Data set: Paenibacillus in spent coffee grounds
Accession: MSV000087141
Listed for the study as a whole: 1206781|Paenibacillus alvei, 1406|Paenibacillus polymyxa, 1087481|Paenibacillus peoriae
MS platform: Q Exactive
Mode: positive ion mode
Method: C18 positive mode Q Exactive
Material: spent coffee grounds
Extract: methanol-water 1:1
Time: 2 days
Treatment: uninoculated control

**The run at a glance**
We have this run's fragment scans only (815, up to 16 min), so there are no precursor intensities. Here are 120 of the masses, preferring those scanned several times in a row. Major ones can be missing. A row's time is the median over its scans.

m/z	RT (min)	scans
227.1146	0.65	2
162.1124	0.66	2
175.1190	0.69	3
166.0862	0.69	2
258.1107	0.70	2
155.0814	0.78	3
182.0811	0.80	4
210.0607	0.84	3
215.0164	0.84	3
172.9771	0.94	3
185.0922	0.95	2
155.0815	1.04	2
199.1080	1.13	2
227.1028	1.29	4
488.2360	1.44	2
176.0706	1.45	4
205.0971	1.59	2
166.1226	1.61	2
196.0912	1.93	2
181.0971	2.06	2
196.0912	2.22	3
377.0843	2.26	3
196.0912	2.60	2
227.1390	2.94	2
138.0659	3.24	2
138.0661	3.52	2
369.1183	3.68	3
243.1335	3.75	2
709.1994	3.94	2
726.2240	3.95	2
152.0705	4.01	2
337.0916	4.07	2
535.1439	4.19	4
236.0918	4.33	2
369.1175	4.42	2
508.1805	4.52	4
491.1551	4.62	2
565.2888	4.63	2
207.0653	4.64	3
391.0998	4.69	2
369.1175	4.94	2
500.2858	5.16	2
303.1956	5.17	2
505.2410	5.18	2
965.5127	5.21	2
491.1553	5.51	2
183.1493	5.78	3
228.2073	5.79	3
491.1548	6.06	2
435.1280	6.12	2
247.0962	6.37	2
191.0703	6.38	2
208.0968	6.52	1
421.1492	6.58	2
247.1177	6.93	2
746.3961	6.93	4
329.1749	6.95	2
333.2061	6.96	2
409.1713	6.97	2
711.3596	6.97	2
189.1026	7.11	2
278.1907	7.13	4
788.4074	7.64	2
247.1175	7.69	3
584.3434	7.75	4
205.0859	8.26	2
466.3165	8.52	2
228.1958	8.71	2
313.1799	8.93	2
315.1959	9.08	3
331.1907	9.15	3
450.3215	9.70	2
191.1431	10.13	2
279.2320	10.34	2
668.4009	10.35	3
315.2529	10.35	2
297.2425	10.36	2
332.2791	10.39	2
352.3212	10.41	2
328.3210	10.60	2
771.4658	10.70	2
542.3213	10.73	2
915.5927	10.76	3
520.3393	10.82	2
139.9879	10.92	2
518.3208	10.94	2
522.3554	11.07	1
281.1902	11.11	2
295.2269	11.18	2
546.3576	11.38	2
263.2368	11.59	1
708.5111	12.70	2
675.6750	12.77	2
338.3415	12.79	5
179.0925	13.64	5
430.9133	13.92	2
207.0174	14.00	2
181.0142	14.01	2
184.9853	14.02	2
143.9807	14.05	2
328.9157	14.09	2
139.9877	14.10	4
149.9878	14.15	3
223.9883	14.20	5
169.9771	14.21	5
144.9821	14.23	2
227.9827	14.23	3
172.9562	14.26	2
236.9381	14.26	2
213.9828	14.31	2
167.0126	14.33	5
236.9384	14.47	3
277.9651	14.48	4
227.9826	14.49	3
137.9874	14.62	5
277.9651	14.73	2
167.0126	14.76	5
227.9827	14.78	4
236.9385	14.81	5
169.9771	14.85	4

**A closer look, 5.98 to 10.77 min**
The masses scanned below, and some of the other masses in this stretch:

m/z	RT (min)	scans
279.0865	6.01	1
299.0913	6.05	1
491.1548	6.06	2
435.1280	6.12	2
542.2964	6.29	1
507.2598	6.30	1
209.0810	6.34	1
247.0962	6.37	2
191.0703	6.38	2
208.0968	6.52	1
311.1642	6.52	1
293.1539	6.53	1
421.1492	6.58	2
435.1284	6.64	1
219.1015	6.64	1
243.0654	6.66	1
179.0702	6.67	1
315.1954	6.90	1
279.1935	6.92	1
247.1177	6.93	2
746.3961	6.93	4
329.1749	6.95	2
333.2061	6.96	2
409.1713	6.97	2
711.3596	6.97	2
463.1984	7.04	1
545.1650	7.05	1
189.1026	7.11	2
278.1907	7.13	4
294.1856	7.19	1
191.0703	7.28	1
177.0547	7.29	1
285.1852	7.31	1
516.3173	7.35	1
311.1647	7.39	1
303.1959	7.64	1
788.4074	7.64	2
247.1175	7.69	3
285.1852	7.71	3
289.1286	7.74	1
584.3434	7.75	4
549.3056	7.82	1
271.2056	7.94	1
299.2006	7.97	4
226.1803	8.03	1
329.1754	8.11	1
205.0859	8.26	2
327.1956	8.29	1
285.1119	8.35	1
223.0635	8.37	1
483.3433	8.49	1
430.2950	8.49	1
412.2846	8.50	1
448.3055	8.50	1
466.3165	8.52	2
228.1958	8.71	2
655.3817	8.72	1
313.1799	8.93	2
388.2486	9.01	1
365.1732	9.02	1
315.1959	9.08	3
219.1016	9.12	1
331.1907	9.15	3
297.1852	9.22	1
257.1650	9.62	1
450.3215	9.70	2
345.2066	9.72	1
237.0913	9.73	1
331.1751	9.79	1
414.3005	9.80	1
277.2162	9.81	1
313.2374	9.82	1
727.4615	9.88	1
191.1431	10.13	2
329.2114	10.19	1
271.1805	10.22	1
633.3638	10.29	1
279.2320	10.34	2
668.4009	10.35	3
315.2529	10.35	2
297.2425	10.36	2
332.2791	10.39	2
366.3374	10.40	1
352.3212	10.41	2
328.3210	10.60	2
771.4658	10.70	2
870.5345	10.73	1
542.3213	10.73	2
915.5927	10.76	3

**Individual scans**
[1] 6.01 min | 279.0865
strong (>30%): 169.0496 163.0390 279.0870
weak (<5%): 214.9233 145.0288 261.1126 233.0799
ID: Ion C14H15O6+; neutral C14H14O6, RDBE 8; structure open.
Fragment ions: 163.0390 = C9H7O3+; 169.0496 = C8H9O4+; 279.0870 = C14H15O6+ (precursor)

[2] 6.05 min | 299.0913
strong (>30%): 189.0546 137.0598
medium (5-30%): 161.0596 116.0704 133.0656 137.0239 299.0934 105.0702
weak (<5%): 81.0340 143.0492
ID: Composition C17H15O5+; not identified further.
Fragment ions: 81.0340 = C5H5O+; 105.0702 = C8H9+; 133.0656 = C9H9O+; 137.0239 = C7H5O3+; 137.0598 = C8H9O2+; 143.0492 = C10H7O+; 161.0596 = C10H9O2+; 189.0546 = C11H9O3+; 299.0934 = C17H15O5+ (precursor)

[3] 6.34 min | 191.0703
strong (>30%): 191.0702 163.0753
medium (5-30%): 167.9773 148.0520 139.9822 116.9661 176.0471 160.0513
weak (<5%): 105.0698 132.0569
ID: 3,4-Dimethoxycinnamic acid, COc1ccc(C=CC(=O)O)cc1OC; C11H12O4, [M+H-H2O]+. No standard was run.
Fragment ions: 105.0698 = C8H9+ (C3H2O3 lost); 148.0520 = C9H8O2+•; 160.0513 = C10H8O2+•; 163.0753 = C10H11O2+ (CO lost); 176.0471 = C10H8O3+•; 191.0702 = C11H11O3+ (precursor)
Structure candidates for C11H12O4 [M+H-H2O]+, most likely first: 3,4-Dimethoxycinnamic acid, COc1ccc(C=CC(=O)O)cc1OC (95%); none of these (5%)

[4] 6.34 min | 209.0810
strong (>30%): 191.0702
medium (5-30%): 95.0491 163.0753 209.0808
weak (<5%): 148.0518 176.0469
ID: Comes out with scan 3, and the two masses fit one molecule, C11H12O4, as [M+H-H2O]+ there and [M+H]+ here. The ion is then C11H13O4+.
Fragment ions: 95.0491 = C6H7O+; 163.0753 = C10H11O2+ (CH2O2 lost); 191.0702 = C11H11O3+ (H2O lost); 209.0808 = C11H13O4+ (precursor)

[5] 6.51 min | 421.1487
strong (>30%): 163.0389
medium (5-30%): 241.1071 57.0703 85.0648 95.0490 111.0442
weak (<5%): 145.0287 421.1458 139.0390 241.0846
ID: Composition C21H25O9+; not identified further.
Fragment ions: 57.0703 = C4H9+; 85.0648 = C5H9O+; 95.0490 = C6H7O+; 111.0442 = C6H7O2+; 145.0287 = C9H5O2+; 163.0389 = C9H7O3+; 241.1071 = C12H17O5+; 421.1458 = C21H25O9+ (precursor)

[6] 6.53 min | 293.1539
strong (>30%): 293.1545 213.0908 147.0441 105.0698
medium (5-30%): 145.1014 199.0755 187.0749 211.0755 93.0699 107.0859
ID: Tentative composition C20H21O2+.
Fragment ions: 93.0699 = C7H9+; 105.0698 = C8H9+; 107.0859 = C8H11+; 145.1014 = C11H13+; 147.0441 = C9H7O2+; 187.0749 = C12H11O2+; 199.0755 = C13H11O2+ (C7H10 lost); 211.0755 = C14H11O2+ (C6H10 lost); 213.0908 = C14H13O2+ (C6H8 lost); 293.1545 = C20H21O2+ (precursor)

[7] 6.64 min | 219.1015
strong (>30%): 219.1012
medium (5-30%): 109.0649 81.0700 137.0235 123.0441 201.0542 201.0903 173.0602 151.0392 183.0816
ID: Tentative composition C13H15O3+.
Fragment ions: 81.0700 = C6H9+; 109.0649 = C7H9O+; 123.0441 = C7H7O2+ (C6H8O lost); 137.0235 = C7H5O3+ (C6H10 lost); 151.0392 = C8H7O3+ (C5H8 lost); 173.0602 = C11H9O2+ (C2H6O lost); 201.0903 = C13H13O2+ (H2O lost); 219.1012 = C13H15O3+ (precursor)

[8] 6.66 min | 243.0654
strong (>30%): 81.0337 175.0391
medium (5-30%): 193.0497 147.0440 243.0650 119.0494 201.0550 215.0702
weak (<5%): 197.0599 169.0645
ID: Composition C14H11O4+; not identified further.
Fragment ions: 81.0337 = C5H5O+; 119.0494 = C8H7O+; 147.0440 = C9H7O2+ (C5H4O2 lost); 175.0391 = C10H7O3+ (C4H4O lost); 193.0497 = C10H9O4+ (C4H2 lost); 197.0599 = C13H9O2+ (CH2O2 lost); 201.0550 = C12H9O3+ (C2H2O lost); 215.0702 = C13H11O3+ (CO lost); 243.0650 = C14H11O4+ (precursor)

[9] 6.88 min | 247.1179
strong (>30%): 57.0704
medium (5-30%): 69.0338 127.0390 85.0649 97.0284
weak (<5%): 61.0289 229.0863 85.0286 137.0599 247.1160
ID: Composition C11H19O6+; not identified further.
Fragment ions: 57.0704 = C4H9+; 61.0289 = C2H5O2+; 69.0338 = C4H5O+; 85.0649 = C5H9O+; 97.0284 = C5H5O2+; 127.0390 = C6H7O3+; 247.1160 = C11H19O6+ (precursor)

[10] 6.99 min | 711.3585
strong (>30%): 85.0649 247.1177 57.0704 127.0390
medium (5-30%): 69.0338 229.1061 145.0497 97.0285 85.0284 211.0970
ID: Composition C36H55O14+; not identified further.
Fragment ions: 57.0704 = C4H9+; 69.0338 = C4H5O+; 85.0284 = C4H5O2+; 85.0649 = C5H9O+; 97.0285 = C5H5O2+; 127.0390 = C6H7O3+; 145.0497 = C6H9O4+; 211.0970 = C11H15O4+; 247.1177 = C11H19O6+

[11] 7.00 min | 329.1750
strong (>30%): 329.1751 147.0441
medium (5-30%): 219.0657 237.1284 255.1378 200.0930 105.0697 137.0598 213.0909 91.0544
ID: Composition C20H25O4+; not identified further.
Fragment ions: 91.0544 = C7H7+; 105.0697 = C8H9+; 137.0598 = C8H9O2+; 147.0441 = C9H7O2+; 213.0909 = C14H13O2+; 219.0657 = C12H11O4+; 237.1284 = C17H17O+ (C3H8O3 lost); 255.1378 = C17H19O2+ (C3H6O2 lost); 329.1751 = C20H25O4+ (precursor)

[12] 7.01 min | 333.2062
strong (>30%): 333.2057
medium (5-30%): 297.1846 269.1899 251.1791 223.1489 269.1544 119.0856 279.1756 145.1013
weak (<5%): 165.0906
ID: Composition C20H29O4+; not identified further. Likely class: Prenol lipids.
Fragment ions: 119.0856 = C9H11+; 145.1013 = C11H13+; 165.0906 = C10H13O2+; 223.1489 = C17H19+; 251.1791 = C19H23+; 269.1544 = C18H21O2+; 269.1899 = C19H25O+ (CH2O2 + H2O lost); 297.1846 = C20H25O2+ (2 H2O lost); 333.2057 = C20H29O4+ (precursor)

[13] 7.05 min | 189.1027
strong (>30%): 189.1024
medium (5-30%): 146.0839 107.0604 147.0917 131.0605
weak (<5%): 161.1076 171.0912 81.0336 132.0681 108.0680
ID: Composition C11H13N2O+; not identified further.
Fragment ions: 81.0336 = C5H5O+; 107.0604 = C6H7N2+ (C5H6O lost); 108.0680 = C6H8N2+•; 131.0605 = C8H7N2+ (C3H6O lost); 132.0681 = C8H8N2+•; 146.0839 = C9H10N2+•; 147.0917 = C9H11N2+ (C2H2O lost); 161.1076 = C10H13N2+ (CO lost); 171.0912 = C11H11N2+ (H2O lost); 189.1024 = C11H13N2O+ (precursor)

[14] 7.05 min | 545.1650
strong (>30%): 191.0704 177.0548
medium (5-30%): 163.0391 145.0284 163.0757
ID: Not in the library, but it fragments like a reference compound (COc1ccc(C=CC(=O)OC2C(O)CC(O)(C(=O)O)CC2OC(=O)C=Cc2ccc(O)c(O)c2)cc1O) offset by +14.0157 = +CH2. That gives C27H28O12 ([M+H]+). Reads as one more CH2 (methylated form or homolog). Treat the relationship as a lead only.
Fragment ions: 145.0284 = C9H5O2+; 163.0391 = C9H7O3+; 163.0757 = C10H11O2+; 177.0548 = C10H9O3+; 191.0704 = C11H11O3+

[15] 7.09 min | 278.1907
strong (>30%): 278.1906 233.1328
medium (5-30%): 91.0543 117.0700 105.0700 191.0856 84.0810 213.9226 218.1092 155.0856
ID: Amitriptyline, C20H23N, [M+H]+, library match (level 2). SMILES CN(C)CCC=C1c2ccccc2CCc2ccccc21.
Fragment ions: 84.0810 = C5H10N+; 91.0543 = C7H7+ benzyl/tropylium; 105.0700 = C8H9+; 117.0700 = C9H9+; 155.0856 = C12H11+; 191.0856 = C15H11+ (C5H13N lost); 218.1092 = C17H14+•; 233.1328 = C18H17+ (C2H7N lost); 278.1906 = C20H24N+ (precursor)

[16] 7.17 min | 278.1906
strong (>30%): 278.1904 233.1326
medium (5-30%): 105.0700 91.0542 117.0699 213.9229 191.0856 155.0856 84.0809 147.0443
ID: Composition C20H24N+; not identified further.
Fragment ions: 84.0809 = C5H10N+; 91.0542 = C7H7+; 105.0700 = C8H9+; 117.0699 = C9H9+; 155.0856 = C12H11+; 191.0856 = C15H11+ (C5H13N lost); 233.1326 = C18H17+ (C2H7N lost); 278.1904 = C20H24N+ (precursor)

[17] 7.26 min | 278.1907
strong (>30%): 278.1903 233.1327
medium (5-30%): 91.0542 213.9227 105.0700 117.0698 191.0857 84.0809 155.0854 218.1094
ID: Composition C20H24N+; not identified further. Likely class: Dibenzocycloheptenes.
Fragment ions: 84.0809 = C5H10N+; 91.0542 = C7H7+; 105.0700 = C8H9+; 117.0698 = C9H9+; 155.0854 = C12H11+; 191.0857 = C15H11+ (C5H13N lost); 218.1094 = C17H14+•; 233.1327 = C18H17+ (C2H7N lost); 278.1903 = C20H24N+ (precursor)

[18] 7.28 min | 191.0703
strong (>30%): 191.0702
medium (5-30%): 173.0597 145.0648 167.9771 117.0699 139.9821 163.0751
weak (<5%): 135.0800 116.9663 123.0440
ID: Composition C11H11O3+; not identified further.
Fragment ions: 117.0699 = C9H9+ (C2H2O3 lost); 123.0440 = C7H7O2+ (C4H4O lost); 135.0800 = C9H11O+ (C2O2 lost); 145.0648 = C10H9O+ (CH2O2 lost); 163.0751 = C10H11O2+ (CO lost); 173.0597 = C11H9O2+ (H2O lost); 191.0702 = C11H11O3+ (precursor)

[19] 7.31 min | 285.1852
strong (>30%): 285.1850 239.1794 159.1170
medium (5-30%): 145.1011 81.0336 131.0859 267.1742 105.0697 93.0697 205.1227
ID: Composition C19H25O2+; not identified further.
Fragment ions: 81.0336 = C5H5O+; 93.0697 = C7H9+; 105.0697 = C8H9+; 131.0859 = C10H11+; 145.1011 = C11H13+; 159.1170 = C12H15+; 205.1227 = C13H17O2+ (C6H8 lost); 239.1794 = C18H23+ (CH2O2 lost); 267.1742 = C19H23O+ (H2O lost); 285.1850 = C19H25O2+ (precursor)

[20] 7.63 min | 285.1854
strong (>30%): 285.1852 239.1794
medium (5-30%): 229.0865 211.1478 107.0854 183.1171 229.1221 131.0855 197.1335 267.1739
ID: Composition C19H25O2+; not identified further.
Fragment ions: 107.0854 = C8H11+; 131.0855 = C10H11+; 183.1171 = C14H15+; 211.1478 = C16H19+ (C3H6O2 lost); 229.1221 = C15H17O2+ (C4H8 lost); 239.1794 = C18H23+ (CH2O2 lost); 267.1739 = C19H23O+ (H2O lost); 285.1852 = C19H25O2+ (precursor)
Structure candidates for C19H26O3 [M+H-H2O]+, most likely first: CC1(C(=O)O)CCCC2(C)C3=CCC4CC3(CCC12)CC4=O (6%); C=CC12CCC3C4(C)CCCC(=C)C4CC(O)C3(C1)OC2=O (4%); none of these (90%)

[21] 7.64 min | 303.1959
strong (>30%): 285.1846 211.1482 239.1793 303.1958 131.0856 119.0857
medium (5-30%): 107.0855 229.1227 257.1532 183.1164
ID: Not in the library, but it fragments like parthenolide (C=C1C(=O)OC2C1CCC(C)=CCCC1(C)OC21) offset by +54.0470 = +C4H6. That gives C19H26O3 ([M+H]+). The formula is firmer than the structure.
Fragment ions: 107.0855 = C8H11+; 119.0857 = C9H11+; 131.0856 = C10H11+; 183.1164 = C14H15+; 211.1482 = C16H19+ (C3H8O3 lost); 229.1227 = C15H17O2+ (C4H10O lost); 239.1793 = C18H23+ (CH2O2 + H2O lost); 257.1532 = C17H21O2+ (C2H6O lost); 285.1846 = C19H25O2+ (H2O lost); 303.1958 = C19H27O3+ (precursor)

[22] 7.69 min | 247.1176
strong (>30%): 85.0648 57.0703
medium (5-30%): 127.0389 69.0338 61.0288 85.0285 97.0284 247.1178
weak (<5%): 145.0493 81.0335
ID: Composition C11H19O6+; not identified further.
Fragment ions: 57.0703 = C4H9+; 61.0288 = C2H5O2+; 69.0338 = C4H5O+; 85.0285 = C4H5O2+; 85.0648 = C5H9O+; 97.0284 = C5H5O2+; 127.0389 = C6H7O3+; 247.1178 = C11H19O6+ (precursor)

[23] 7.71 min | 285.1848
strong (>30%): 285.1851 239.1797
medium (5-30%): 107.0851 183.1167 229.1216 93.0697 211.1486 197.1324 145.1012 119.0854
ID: Composition C19H25O2+; not identified further.
Fragment ions: 93.0697 = C7H9+; 107.0851 = C8H11+; 119.0854 = C9H11+; 145.1012 = C11H13+; 183.1167 = C14H15+; 197.1324 = C15H17+ (C4H8O2 lost); 211.1486 = C16H19+ (C3H6O2 lost); 229.1216 = C15H17O2+ (C4H8 lost); 239.1797 = C18H23+ (CH2O2 lost); 285.1851 = C19H25O2+ (precursor)

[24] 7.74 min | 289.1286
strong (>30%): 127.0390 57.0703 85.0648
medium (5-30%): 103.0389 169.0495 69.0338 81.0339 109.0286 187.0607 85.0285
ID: Tentative composition C13H21O7+.
Fragment ions: 57.0703 = C4H9+; 69.0338 = C4H5O+; 81.0339 = C5H5O+; 85.0285 = C4H5O2+; 85.0648 = C5H9O+; 103.0389 = C4H7O3+; 109.0286 = C6H5O2+; 127.0390 = C6H7O3+; 169.0495 = C8H9O4+; 187.0607 = C8H11O5+

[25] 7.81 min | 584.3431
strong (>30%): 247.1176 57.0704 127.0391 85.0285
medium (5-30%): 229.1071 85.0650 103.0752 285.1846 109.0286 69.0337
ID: Tentatively C=C1C2CCC3C4(C)CC(OC5OC(COC(=O)CC(C)C)C(O)C(O)C5O)CC(C(=O)O)C4CCC3(C2)C1O or a related isomer (C30H46O10, [M+NH4]+).
Fragment ions: 57.0704 = C4H9+; 69.0337 = C4H5O+; 85.0285 = C4H5O2+; 85.0650 = C5H9O+; 103.0752 = C5H11O2+; 109.0286 = C6H5O2+; 127.0391 = C6H7O3+; 229.1071 = C11H17O5+; 247.1176 = C11H19O6+; 285.1846 = C19H25O2+
Structure candidates for C30H46O10 [M+NH4]+, most likely first: C=C1C2CCC3C4(C)CC(OC5OC(COC(=O)CC(C)C)C(O)C(O)C5O)CC(C(=O)O)C4CCC3(C2)C1O (31%); C=C1C2CCC3C4(C)CC(OC5OC(CO)C(O)C(O)C5OC(=O)CC(C)C)CC(C(=O)O)C4CCC3(C2)C1O (30%); none of these (39%)

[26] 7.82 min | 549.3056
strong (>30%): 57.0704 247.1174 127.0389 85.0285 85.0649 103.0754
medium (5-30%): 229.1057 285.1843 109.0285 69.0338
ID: Elutes with scan 25, and the two masses fit one molecule, C30H46O10, as [M+NH4]+ there and [M+H-H2O]+ here. That would make the ion C30H45O9+.
Fragment ions: 57.0704 = C4H9+; 69.0338 = C4H5O+; 85.0285 = C4H5O2+; 85.0649 = C5H9O+; 103.0754 = C5H11O2+; 109.0285 = C6H5O2+; 127.0389 = C6H7O3+; 247.1174 = C11H19O6+; 285.1843 = C19H25O2+

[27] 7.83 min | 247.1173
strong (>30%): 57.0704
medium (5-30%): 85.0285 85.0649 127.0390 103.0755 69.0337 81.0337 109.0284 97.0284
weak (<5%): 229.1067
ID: Composition C11H19O6+; not identified further.
Fragment ions: 57.0704 = C4H9+; 69.0337 = C4H5O+; 81.0337 = C5H5O+; 85.0285 = C4H5O2+; 85.0649 = C5H9O+; 97.0284 = C5H5O2+; 103.0755 = C5H11O2+; 109.0284 = C6H5O2+; 127.0390 = C6H7O3+; 229.1067 = C11H17O5+ (H2O lost)

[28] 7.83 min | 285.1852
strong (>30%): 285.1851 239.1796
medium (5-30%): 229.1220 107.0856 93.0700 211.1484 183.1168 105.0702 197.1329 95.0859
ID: Composition C19H25O2+; not identified further.
Fragment ions: 93.0700 = C7H9+; 95.0859 = C7H11+; 105.0702 = C8H9+; 107.0856 = C8H11+; 183.1168 = C14H15+; 197.1329 = C15H17+ (C4H8O2 lost); 211.1484 = C16H19+ (C3H6O2 lost); 229.1220 = C15H17O2+ (C4H8 lost); 239.1796 = C18H23+ (CH2O2 lost); 285.1851 = C19H25O2+ (precursor)

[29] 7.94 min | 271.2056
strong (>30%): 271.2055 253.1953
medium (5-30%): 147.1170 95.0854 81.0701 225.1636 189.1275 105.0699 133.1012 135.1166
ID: Composition C19H27O+; not identified further.
Fragment ions: 81.0701 = C6H9+; 95.0854 = C7H11+; 105.0699 = C8H9+; 133.1012 = C10H13+; 135.1166 = C10H15+; 147.1170 = C11H15+; 189.1275 = C13H17O+ (C6H10 lost); 225.1636 = C17H21+ (C2H6O lost); 253.1953 = C19H25+ (H2O lost); 271.2055 = C19H27O+ (precursor)

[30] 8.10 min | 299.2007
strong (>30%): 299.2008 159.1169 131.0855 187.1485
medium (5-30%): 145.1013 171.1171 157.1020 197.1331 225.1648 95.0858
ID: Composition C20H27O2+; not identified further.
Fragment ions: 95.0858 = C7H11+; 131.0855 = C10H11+; 145.1013 = C11H13+; 157.1020 = C12H13+; 159.1169 = C12H15+; 171.1171 = C13H15+; 187.1485 = C14H19+; 197.1331 = C15H17+; 225.1648 = C17H21+ (C3H6O2 lost); 299.2008 = C20H27O2+ (precursor)

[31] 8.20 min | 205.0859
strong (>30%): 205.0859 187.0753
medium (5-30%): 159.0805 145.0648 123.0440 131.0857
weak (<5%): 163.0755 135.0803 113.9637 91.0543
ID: Composition C12H13O3+; not identified further.
Fragment ions: 91.0543 = C7H7+; 123.0440 = C7H7O2+ (C5H6O lost); 131.0857 = C10H11+ (C2H2O3 lost); 135.0803 = C9H11O+ (C3H2O2 lost); 145.0648 = C10H9O+ (C2H4O2 lost); 159.0805 = C11H11O+ (CH2O2 lost); 163.0755 = C10H11O2+ (C2H2O lost); 187.0753 = C12H11O2+ (H2O lost); 205.0859 = C12H13O3+ (precursor)

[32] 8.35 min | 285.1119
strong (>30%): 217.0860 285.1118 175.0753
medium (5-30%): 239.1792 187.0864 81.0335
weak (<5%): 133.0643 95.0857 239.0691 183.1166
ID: Composition C17H17O4+; not identified further.
Fragment ions: 81.0335 = C5H5O+; 175.0753 = C11H11O2+; 217.0860 = C13H13O3+ (C4H4O lost); 285.1118 = C17H17O4+ (precursor)

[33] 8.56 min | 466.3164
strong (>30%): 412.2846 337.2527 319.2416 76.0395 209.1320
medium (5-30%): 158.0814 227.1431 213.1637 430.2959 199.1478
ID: C26H43NO6, seen as [M+H]+. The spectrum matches glycocholic acid, CC(CCC(=O)NCC(=O)O)C1CCC2C3C(O)CC4CC(O)CCC4(C)C3CC(O)C12C (MSI level 2). No standard was run, so an isomer is possible.
Fragment ions: 76.0395 = C2H6NO2+; 158.0814 = C7H12NO3+ (*C(C)CCC(=O)NCC(=O)O); 199.1478 = C15H19+; 209.1320 = C16H17+; 213.1637 = C16H21+; 227.1431 = C16H19O+; 319.2416 = C24H31+; 337.2527 = C24H33O+; 412.2846 = C26H38NO3+ (3 H2O lost)

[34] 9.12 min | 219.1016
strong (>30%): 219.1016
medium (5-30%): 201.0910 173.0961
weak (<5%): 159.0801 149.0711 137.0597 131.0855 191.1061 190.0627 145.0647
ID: Ion C13H15O3+, likely [M+H]+ of C13H14O3; structure open.
Fragment ions: 131.0855 = C10H11+ (C3H4O3 lost); 137.0597 = C8H9O2+ (C5H6O lost); 145.0647 = C10H9O+ (C3H6O2 lost); 159.0801 = C11H11O+ (C2H4O2 lost); 173.0961 = C12H13O+ (CH2O2 lost); 191.1061 = C12H15O2+ (CO lost); 201.0910 = C13H13O2+ (H2O lost); 219.1016 = C13H15O3+ (precursor)

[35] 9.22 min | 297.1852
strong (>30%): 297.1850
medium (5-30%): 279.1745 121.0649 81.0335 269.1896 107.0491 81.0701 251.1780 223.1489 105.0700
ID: Composition C20H25O2+; not identified further.
Fragment ions: 81.0335 = C5H5O+; 81.0701 = C6H9+; 105.0700 = C8H9+; 107.0491 = C7H7O+; 121.0649 = C8H9O+; 223.1489 = C17H19+ (C3H6O2 lost); 269.1896 = C19H25O+ (CO lost); 279.1745 = C20H23O+ (H2O lost); 297.1850 = C20H25O2+ (precursor)

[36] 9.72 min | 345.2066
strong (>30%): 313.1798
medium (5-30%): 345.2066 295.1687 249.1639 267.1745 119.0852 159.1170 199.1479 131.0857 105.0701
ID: Composition C21H29O4+; not identified further.
Fragment ions: 105.0701 = C8H9+; 119.0852 = C9H11+; 131.0857 = C10H11+; 159.1170 = C12H15+; 199.1479 = C15H19+; 249.1639 = C19H21+; 267.1745 = C19H23O+ (C2H6O3 lost); 295.1687 = C20H23O2+; 313.1798 = C20H25O3+ (CH4O lost); 345.2066 = C21H29O4+ (precursor)

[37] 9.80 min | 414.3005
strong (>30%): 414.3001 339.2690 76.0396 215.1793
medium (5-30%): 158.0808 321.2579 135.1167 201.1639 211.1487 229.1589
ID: Composition C26H40NO3+; not identified further.
Fragment ions: 76.0396 = C2H6NO2+; 135.1167 = C10H15+; 158.0808 = C7H12NO3+; 201.1639 = C15H21+; 211.1487 = C16H19+; 215.1793 = C16H23+; 229.1589 = C16H21O+; 321.2579 = C24H33+ (C2H7NO3 lost); 339.2690 = C24H35O+ (C2H5NO2 lost); 414.3001 = C26H40NO3+ (precursor)

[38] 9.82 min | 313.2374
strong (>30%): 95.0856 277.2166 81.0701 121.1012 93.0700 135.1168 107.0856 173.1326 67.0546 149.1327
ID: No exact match. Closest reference: FA 18:2;O3 ([M+H-H2O]+ 311.2217), shifted by +2.0157 (+H2). Ion formula C18H33O4+. Likely change: two more hydrogens (a reduced form). The scaffold is a hypothesis.
Fragment ions: 67.0546 = C5H7+; 81.0701 = C6H9+; 93.0700 = C7H9+; 95.0856 = C7H11+; 107.0856 = C8H11+; 121.1012 = C9H13+; 135.1168 = C10H15+; 149.1327 = C11H17+; 277.2166 = C18H29O2+ (2 H2O lost)

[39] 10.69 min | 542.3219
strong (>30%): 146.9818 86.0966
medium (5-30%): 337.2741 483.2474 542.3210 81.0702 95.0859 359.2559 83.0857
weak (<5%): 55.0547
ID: Ion C26H50NNaO7P+, likely [M+Na]+ of C26H50NO7P; structure open.
Fragment ions: 55.0547 = C4H7+; 81.0702 = C6H9+; 83.0857 = C6H11+; 86.0966 = C5H12N+; 95.0859 = C7H11+; 146.9818 = C2H5NaO4P+; 337.2741 = C21H37O3+; 359.2559 = C21H36NaO3+; 483.2474 = C23H41NaO7P+ (C3H9N lost); 542.3210 = C26H50NNaO7P+ (precursor)

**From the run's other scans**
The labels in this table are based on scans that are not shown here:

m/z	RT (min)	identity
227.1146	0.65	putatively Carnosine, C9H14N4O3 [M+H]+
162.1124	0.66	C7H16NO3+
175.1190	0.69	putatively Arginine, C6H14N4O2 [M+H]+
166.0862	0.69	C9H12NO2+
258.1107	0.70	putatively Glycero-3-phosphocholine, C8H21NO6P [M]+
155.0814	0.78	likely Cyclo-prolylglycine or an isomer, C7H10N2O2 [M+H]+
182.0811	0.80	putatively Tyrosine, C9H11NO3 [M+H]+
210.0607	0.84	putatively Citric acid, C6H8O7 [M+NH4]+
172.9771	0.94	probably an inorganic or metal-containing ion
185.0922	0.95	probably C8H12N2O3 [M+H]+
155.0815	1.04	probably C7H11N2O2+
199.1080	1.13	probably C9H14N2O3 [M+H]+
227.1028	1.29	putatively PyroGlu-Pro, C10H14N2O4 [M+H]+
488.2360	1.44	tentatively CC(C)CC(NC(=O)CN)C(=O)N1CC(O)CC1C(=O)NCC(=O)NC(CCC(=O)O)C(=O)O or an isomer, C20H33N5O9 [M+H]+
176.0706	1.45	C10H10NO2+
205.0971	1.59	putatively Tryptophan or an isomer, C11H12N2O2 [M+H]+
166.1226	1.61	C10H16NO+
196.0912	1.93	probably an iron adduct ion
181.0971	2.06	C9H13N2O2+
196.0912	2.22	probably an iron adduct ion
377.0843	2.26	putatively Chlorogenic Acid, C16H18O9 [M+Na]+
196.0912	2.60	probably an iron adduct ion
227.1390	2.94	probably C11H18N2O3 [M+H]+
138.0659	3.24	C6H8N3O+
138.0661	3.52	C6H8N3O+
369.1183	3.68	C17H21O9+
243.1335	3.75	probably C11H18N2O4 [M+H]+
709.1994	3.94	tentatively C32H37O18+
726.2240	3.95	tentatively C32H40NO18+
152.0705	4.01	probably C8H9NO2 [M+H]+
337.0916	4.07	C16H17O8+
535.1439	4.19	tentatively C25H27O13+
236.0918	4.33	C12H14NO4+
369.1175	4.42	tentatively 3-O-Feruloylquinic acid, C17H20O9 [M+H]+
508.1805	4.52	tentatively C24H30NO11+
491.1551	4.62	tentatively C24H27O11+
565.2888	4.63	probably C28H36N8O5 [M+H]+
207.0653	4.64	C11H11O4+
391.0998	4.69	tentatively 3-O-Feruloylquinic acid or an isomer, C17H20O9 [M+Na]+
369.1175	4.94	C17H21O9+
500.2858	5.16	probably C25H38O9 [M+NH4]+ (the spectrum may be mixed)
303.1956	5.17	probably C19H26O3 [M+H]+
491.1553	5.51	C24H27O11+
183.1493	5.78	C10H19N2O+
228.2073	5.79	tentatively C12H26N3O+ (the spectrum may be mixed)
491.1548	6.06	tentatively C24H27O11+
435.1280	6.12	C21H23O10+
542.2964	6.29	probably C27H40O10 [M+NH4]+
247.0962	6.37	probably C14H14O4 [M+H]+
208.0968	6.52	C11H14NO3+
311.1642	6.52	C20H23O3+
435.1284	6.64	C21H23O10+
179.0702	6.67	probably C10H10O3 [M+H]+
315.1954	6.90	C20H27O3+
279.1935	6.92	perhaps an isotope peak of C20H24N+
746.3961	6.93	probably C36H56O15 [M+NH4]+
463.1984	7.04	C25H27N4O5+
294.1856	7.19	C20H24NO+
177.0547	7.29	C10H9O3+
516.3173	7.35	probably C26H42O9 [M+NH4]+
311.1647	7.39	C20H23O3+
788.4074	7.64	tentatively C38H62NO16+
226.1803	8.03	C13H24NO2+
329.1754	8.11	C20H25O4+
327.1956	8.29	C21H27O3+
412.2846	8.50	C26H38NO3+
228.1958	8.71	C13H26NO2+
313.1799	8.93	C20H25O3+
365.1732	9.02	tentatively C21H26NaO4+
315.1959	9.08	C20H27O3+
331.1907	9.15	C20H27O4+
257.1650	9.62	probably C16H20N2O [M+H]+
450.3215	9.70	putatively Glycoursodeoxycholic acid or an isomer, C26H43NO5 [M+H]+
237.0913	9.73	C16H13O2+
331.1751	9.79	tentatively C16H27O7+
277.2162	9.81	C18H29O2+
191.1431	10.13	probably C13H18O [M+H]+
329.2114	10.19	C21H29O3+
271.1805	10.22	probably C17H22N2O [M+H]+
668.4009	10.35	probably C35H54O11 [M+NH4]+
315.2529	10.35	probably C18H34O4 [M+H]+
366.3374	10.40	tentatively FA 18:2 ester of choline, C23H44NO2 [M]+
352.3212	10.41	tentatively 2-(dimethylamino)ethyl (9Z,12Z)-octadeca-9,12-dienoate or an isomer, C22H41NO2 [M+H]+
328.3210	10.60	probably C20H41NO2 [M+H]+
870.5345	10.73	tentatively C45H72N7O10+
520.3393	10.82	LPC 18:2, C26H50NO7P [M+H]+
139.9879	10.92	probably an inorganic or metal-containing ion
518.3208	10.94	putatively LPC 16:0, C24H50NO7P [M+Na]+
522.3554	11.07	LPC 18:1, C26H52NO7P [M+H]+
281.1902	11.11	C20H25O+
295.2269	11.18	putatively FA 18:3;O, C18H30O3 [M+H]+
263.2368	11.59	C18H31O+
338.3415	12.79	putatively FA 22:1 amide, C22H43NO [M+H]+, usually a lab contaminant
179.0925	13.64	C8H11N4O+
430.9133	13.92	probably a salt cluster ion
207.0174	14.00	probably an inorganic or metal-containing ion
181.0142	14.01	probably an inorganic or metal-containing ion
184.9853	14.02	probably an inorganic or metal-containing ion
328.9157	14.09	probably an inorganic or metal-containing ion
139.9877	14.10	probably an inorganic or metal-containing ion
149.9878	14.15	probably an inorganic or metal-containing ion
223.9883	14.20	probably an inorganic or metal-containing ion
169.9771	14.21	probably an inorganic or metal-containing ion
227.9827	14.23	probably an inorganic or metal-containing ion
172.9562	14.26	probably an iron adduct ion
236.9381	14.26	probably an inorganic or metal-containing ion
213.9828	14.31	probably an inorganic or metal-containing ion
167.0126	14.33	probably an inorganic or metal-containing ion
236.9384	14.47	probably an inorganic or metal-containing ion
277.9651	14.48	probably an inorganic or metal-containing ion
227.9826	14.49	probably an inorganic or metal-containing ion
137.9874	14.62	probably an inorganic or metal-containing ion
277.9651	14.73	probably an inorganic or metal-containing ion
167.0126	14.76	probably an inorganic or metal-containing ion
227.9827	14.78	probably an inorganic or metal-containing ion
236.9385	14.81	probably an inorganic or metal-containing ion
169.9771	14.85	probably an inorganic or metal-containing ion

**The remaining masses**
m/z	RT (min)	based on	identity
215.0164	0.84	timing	probably [M+Na]+ of the molecule that gives 210.0607 (putatively Citric acid)
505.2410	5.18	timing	probably [M+Na]+ of the molecule that gives 500.2858 (C25H38O9)
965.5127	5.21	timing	probably [2M+H]+ of the molecule that gives 500.2858 (C25H38O9)
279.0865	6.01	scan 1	C14H15O6+
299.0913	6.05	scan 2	C17H15O5+
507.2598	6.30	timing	probably [M+H-H2O]+ of the molecule that gives 542.2964 (C27H40O10)
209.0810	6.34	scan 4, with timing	probably [M+H]+ of the molecule that gives 191.0703 (3,4-Dimethoxycinnamic acid)
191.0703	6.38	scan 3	3,4-Dimethoxycinnamic acid, C11H12O4 [M+H-H2O]+
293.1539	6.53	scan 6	tentatively C20H21O2+
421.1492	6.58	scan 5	C21H25O9+
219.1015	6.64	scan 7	tentatively C13H15O3+
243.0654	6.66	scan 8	C14H11O4+
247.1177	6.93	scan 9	C11H19O6+
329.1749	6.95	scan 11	C20H25O4+
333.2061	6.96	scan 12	C20H29O4+
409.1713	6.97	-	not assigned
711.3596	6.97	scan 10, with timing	probably [M+H-H2O]+ of the molecule that gives 746.3961 (C36H56O15)
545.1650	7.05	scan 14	probably C27H28O12 [M+H]+
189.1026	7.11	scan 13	C11H13N2O+
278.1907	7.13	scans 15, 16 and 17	putatively Amitriptyline, C20H23N [M+H]+
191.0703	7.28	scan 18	C11H11O3+
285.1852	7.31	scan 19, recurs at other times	C19H25O2+ (perhaps background, or a peak's tail)
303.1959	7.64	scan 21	probably C19H26O3 [M+H]+
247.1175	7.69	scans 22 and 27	C11H19O6+
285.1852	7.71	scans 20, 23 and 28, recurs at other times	C19H25O2+ (perhaps background, or a peak's tail)
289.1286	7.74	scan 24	tentatively C13H21O7+
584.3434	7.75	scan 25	tentatively C=C1C2CCC3C4(C)CC(OC5OC(COC(=O)CC(C)C)C(O)C(O)C5O)CC(C(=O)O)C4CCC3(C2)C1O or an isomer, C30H46O10 [M+NH4]+
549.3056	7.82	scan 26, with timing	probably [M+H-H2O]+ of the molecule that gives 584.3434 (C30H46O10)
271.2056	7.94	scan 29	C19H27O+
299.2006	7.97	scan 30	C20H27O2+
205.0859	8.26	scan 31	C12H13O3+
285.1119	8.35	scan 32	C17H17O4+
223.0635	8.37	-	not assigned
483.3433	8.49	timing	probably [M+NH4]+ of the molecule that gives 466.3165 (putatively glycocholic acid)
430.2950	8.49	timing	probably [M+H-2H2O]+ of the molecule that gives 466.3165 (putatively glycocholic acid)
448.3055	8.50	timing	probably [M+H-H2O]+ of the molecule that gives 466.3165 (putatively glycocholic acid)
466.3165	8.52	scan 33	putatively glycocholic acid, C26H43NO6 [M+H]+
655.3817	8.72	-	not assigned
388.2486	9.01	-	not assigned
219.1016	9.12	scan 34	probably C13H14O3 [M+H]+
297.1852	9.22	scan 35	C20H25O2+
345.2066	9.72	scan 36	C21H29O4+
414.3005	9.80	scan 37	C26H40NO3+
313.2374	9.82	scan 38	C18H33O4+
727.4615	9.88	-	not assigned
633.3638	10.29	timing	probably [M+H-H2O]+ of the molecule that gives 668.4009 (C35H54O11)
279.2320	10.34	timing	probably [M+H-2H2O]+ of the molecule that gives 315.2529 (C18H34O4)
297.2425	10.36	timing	probably [M+H-H2O]+ of the molecule that gives 315.2529 (C18H34O4)
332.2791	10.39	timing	probably [M+NH4]+ of the molecule that gives 315.2529 (C18H34O4)
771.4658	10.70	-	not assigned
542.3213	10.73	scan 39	probably C26H50NO7P [M+Na]+
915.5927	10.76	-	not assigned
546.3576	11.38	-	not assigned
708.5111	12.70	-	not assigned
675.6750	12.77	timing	probably [2M+H]+ of the molecule that gives 338.3415 (putatively FA 22:1 amide), usually a lab contaminant
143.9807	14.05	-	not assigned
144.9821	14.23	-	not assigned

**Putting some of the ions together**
- At 0.84 min, 2 masses probably come from one molecule, putatively Citric acid (C6H8O7): 210.0607 [M+NH4]+ and 215.0164 [M+Na]+.
- At 5.16 min, 3 masses probably come from one molecule, C25H38O9: 500.2858 [M+NH4]+, 505.2410 [M+Na]+ and 965.5127 [2M+H]+.
- At 6.29 min, 2 masses probably come from one molecule, C27H40O10: 542.2964 [M+NH4]+ and 507.2598 [M+H-H2O]+.
- At 6.38 min, 2 masses probably come from one molecule, 3,4-Dimethoxycinnamic acid (C11H12O4): 191.0703 [M+H-H2O]+ and 209.0810 [M+H]+.
- At 6.93 min, 2 masses probably come from one molecule, C36H56O15: 746.3961 [M+NH4]+ and 711.3596 [M+H-H2O]+.
- At 7.75 min, 2 masses probably come from one molecule, tentatively C=C1C2CCC3C4(C)CC(OC5OC(COC(=O)CC(C)C)C(O)C(O)C5O)CC(C(=O)O)C4CCC3(C2)C1O or an isomer (C30H46O10): 584.3434 [M+NH4]+ and 549.3056 [M+H-H2O]+.
- At 8.52 min, 4 masses probably come from one molecule, putatively glycocholic acid (C26H43NO6): 466.3165 [M+H]+, 483.3433 [M+NH4]+, 448.3055 [M+H-H2O]+ and 430.2950 [M+H-2H2O]+.
- At 10.35 min, 2 masses probably come from one molecule, C35H54O11: 668.4009 [M+NH4]+ and 633.3638 [M+H-H2O]+.
- At 10.35 min, 4 masses probably come from one molecule, C18H34O4: 315.2529 [M+H]+, 332.2791 [M+NH4]+, 297.2425 [M+H-H2O]+ and 279.2320 [M+H-2H2O]+.
- At 12.79 min, 2 masses probably come from one molecule, putatively FA 22:1 amide (C22H43NO), usually a lab contaminant: 338.3415 [M+H]+ and 675.6750 [2M+H]+.